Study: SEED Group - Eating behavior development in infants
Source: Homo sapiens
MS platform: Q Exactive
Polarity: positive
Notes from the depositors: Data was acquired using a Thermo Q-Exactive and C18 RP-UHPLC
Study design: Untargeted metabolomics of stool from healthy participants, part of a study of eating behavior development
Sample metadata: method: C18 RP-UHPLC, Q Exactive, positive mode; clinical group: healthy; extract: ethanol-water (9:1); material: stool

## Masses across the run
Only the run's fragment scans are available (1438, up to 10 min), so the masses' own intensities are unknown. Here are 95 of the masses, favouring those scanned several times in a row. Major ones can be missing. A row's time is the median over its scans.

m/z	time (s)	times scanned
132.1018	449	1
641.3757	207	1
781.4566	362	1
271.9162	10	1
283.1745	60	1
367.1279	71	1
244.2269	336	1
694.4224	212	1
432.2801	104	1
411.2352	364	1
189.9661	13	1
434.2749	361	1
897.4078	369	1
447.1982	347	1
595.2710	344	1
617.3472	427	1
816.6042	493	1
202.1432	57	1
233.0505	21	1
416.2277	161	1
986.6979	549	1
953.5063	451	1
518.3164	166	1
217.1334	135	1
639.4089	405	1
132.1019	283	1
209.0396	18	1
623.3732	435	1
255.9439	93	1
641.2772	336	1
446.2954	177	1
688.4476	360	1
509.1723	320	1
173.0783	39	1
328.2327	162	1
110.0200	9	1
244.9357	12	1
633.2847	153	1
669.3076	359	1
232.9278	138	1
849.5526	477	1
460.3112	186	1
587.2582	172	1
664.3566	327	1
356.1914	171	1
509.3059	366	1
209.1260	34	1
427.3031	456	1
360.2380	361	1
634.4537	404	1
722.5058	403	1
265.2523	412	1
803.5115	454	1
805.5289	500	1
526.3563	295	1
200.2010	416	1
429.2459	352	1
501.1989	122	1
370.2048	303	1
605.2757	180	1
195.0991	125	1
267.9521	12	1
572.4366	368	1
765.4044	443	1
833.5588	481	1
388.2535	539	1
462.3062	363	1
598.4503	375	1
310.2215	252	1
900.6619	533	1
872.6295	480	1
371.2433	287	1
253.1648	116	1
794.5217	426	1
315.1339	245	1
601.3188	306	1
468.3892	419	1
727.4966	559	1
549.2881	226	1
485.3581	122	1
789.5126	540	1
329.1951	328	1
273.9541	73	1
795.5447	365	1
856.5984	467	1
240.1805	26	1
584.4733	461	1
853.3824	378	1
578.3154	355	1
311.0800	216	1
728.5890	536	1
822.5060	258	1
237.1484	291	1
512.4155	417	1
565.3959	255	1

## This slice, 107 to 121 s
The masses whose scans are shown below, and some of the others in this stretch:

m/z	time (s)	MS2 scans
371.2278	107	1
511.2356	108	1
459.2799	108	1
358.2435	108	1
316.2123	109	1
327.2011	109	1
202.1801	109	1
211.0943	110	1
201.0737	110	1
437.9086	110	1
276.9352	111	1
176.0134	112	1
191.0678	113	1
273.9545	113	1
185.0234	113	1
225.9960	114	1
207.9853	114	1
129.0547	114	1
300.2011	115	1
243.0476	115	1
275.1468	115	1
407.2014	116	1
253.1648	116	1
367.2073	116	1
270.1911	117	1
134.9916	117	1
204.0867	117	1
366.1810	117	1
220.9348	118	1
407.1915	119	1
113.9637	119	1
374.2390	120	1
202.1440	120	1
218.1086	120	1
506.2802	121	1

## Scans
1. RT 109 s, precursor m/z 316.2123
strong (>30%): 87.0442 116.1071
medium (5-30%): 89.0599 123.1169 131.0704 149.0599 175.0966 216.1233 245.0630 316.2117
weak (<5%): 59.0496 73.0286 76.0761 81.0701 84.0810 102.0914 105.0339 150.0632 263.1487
Ion C16H30NO5+, likely [M+H]+ of C16H29NO5; structure open.
Structure candidates for C16H29NO5 [M+H]+, most likely first:
- 32% COC(=O)CCC(=O)OCCN1C(C)(C)CC(O)CC1(C)C
- 5% CC1(C)CC(O)CC(C)(C)N1CCOC(=O)CCCC(=O)O (in silico)
- 4% C=C(CC(=O)OC)OOCCN1C(C)(C)CC(O)CC1(C)C
- 59% something else
Annotated peaks:
- 316.2117 precursor
- 216.1233 C10H18NO4+
- 175.0966 C8H15O4+
- 149.0599 C9H9O2+
- 131.0704 C6H11O3+
- 123.1169 C9H15+
- 116.1071 C6H14NO+
- 102.0914 C5H12NO+
- 89.0599 C4H9O2+
- 87.0442 C4H7O2+

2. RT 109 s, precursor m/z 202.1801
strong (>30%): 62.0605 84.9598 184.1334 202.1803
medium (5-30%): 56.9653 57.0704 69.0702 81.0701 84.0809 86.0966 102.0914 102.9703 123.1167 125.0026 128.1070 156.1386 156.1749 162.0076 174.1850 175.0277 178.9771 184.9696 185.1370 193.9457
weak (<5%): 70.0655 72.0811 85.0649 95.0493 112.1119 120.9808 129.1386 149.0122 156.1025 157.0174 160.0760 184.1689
Ion C11H24NO2+, likely [M+H]+ of C11H23NO2; structure open.

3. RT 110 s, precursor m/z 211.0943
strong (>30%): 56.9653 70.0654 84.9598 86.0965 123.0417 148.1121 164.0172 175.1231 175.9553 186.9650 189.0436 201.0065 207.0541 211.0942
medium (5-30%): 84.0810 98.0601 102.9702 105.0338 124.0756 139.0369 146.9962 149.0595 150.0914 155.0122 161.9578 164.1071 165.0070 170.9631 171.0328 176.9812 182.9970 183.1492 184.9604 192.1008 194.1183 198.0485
Small ions: 70.0654 C4H8N+.

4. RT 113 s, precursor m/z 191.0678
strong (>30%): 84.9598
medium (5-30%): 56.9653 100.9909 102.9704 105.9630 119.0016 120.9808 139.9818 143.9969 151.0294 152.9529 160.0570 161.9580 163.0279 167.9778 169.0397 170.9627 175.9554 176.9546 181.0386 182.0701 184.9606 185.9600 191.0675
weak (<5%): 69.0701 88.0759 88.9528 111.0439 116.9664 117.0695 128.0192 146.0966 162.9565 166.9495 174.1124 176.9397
Ion formula probably C9H12NaO3+. Another ion of the same compound would help confirm this. Some main peaks are unassigned, so the spectrum may be mixed.

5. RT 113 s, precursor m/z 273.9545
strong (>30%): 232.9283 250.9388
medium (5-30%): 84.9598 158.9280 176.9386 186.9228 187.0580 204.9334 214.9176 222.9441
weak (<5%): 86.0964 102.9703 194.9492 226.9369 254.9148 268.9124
Likely inorganic or metal-containing ion.

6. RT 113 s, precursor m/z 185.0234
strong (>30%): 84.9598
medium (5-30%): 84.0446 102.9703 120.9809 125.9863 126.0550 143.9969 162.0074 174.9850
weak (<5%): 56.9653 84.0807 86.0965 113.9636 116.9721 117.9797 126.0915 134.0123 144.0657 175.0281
Likely calcium adduct ion: CaC5H9N2O3+.

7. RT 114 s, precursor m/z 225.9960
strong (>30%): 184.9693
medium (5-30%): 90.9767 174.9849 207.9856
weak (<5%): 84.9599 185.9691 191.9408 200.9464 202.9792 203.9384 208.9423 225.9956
Likely inorganic or metal-containing ion.

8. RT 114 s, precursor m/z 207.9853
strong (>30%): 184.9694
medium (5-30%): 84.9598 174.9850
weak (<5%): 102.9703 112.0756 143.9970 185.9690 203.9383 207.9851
Likely inorganic or metal-containing ion.

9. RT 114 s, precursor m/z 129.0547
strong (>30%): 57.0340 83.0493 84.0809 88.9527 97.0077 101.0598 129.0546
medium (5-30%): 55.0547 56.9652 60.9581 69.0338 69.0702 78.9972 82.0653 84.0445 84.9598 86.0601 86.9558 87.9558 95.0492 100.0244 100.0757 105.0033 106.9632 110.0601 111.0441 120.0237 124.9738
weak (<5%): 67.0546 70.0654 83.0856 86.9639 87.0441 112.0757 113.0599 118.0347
Neutral losses: H2O to 111.0441, CO to 101.0598, CH2O2 to 83.0493, C2H2O3 to 55.0547. Small ions: 111.0441 C6H7O2+, 101.0598 C5H9O2+, 95.0492 C6H7O+, 84.0445 C4H6NO+, 83.0493 C5H7O+, 69.0702 C5H9+, 69.0338 C4H5O+, 57.0340 C3H5O+, 55.0547 C4H7+.

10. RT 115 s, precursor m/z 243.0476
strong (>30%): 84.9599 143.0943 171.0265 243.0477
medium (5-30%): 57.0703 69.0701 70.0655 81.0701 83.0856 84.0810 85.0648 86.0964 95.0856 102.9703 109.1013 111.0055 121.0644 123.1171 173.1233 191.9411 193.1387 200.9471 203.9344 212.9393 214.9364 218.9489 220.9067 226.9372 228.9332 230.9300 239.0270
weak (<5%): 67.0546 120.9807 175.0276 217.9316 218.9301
Small ions: 85.0648 C5H9O+, 57.0703 C4H9+.

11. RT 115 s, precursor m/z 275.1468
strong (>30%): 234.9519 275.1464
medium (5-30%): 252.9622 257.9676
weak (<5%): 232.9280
Composition C11H24NaO6+; not identified further. Another ion of the same compound would help confirm this. Some main peaks are unassigned, so the spectrum may be mixed.

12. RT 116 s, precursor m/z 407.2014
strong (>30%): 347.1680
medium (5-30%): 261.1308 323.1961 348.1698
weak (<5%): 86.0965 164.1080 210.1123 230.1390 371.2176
Ion formula probably C16H28N6NaO5+. Another ion of the same compound would help confirm this.
Annotated peaks:
- 347.1680 C15H24N4NaO4+
- 261.1308 C8H17N6O4+

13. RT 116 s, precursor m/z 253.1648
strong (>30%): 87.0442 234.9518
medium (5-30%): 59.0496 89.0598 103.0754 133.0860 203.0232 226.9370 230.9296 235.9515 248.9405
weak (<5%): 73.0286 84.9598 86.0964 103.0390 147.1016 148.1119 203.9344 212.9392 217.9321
Composition C11H25O6+; not identified further. Some main peaks are unassigned, so the spectrum may be mixed.

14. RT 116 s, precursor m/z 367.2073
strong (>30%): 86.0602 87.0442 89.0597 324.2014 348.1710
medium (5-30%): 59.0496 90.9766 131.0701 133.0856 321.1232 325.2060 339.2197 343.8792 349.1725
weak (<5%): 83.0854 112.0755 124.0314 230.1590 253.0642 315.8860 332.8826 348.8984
Neutral losses: HNCO to 324.2014. Small ions: 131.0701 C6H11O3+, 89.0597 C4H9O2+, 87.0442 C4H7O2+, 86.0602 C4H8NO+, 59.0496 C3H7O+.

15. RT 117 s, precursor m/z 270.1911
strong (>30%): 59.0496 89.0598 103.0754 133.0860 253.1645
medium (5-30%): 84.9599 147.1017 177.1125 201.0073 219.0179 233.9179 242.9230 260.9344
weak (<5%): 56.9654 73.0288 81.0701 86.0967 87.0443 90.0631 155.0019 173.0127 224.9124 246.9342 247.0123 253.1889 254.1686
[M+NH4]+ of C11H24O6: 2,5,8,11,14-Pentaoxahexadecan-16-ol, COCCOCCOCCOCCOCCO. Likely class: Organooxygen compounds.
Structure candidates for C11H24O6 [M+NH4]+, most likely first:
- 91% 2,5,8,11,14-Pentaoxahexadecan-16-ol, COCCOCCOCCOCCOCCO
- 9% something else
Annotated peaks:
- 253.1645 C11H25O6+
- 177.1125 C8H17O4+
- 147.1017 C7H15O3+ (piece *CCOCCOCCOC)
- 103.0754 C5H11O2+ (piece *CCOCCOC)
- 89.0598 C4H9O2+
- 59.0496 C3H7O+

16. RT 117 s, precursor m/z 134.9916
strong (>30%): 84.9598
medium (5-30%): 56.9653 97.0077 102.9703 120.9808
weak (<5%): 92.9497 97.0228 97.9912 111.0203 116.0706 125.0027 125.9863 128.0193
Likely inorganic or metal-containing ion. This scan alone may not settle the call.

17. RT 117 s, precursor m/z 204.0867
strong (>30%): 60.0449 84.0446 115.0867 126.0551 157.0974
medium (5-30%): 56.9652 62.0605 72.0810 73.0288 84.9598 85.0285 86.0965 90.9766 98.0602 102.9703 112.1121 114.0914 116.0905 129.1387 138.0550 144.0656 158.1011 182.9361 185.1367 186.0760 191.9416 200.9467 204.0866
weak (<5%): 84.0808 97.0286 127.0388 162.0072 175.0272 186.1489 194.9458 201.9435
Ion formula probably C8H14NO5+. Some main peaks are unassigned, so the spectrum may be mixed.

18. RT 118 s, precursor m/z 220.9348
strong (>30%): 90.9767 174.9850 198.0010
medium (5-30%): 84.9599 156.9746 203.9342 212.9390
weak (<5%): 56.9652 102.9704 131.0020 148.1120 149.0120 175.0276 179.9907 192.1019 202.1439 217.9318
Likely inorganic or metal-containing ion.

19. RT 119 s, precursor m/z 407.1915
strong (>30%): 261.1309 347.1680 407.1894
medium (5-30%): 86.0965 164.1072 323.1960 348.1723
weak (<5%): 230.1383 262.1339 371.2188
Small ions: 164.1072 C10H14NO+, 86.0965 C5H12N+.

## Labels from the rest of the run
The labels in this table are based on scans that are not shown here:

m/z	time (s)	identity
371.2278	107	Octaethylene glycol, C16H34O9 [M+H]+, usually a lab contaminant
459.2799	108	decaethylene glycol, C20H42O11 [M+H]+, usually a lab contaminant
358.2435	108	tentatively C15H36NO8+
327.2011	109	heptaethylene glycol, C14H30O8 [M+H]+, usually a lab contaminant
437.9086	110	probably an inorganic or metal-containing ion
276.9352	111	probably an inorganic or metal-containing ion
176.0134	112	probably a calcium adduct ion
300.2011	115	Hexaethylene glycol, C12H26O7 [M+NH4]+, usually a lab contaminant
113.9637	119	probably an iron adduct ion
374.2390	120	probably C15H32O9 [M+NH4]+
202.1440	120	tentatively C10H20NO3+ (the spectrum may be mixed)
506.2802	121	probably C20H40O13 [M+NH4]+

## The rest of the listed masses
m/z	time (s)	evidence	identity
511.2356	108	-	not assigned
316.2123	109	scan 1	probably C16H29NO5 [M+H]+
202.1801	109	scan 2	probably C11H23NO2 [M+H]+
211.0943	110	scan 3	not assigned
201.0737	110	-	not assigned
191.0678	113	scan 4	tentatively C9H12NaO3+ (the spectrum may be mixed)
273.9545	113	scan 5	probably an inorganic or metal-containing ion
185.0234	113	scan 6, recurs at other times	probably a calcium adduct ion (perhaps background, or a peak's tail)
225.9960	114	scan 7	probably an inorganic or metal-containing ion
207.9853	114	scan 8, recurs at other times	probably an inorganic or metal-containing ion (perhaps background, or a peak's tail)
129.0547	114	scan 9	not assigned
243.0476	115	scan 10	not assigned
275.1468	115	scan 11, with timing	probably [M+Na]+ of the molecule that gives 270.1911 (2,5,8,11,14-Pentaoxahexadecan-16-ol), usually a lab contaminant
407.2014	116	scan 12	tentatively C16H28N6NaO5+
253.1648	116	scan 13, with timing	probably [M+H]+ of the molecule that gives 270.1911 (2,5,8,11,14-Pentaoxahexadecan-16-ol), usually a lab contaminant
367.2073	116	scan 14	not assigned
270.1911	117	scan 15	2,5,8,11,14-Pentaoxahexadecan-16-ol, C11H24O6 [M+NH4]+, usually a lab contaminant
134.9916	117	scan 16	probably an inorganic or metal-containing ion
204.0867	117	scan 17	tentatively C8H14NO5+ (the spectrum may be mixed)
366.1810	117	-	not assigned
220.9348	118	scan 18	probably an inorganic or metal-containing ion
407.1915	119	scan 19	not assigned
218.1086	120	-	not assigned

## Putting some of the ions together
- At 117 s, 3 masses probably come from one molecule, 2,5,8,11,14-Pentaoxahexadecan-16-ol (C11H24O6), usually a lab contaminant: 270.1911 [M+NH4]+, 253.1648 [M+H]+ and 275.1468 [M+Na]+.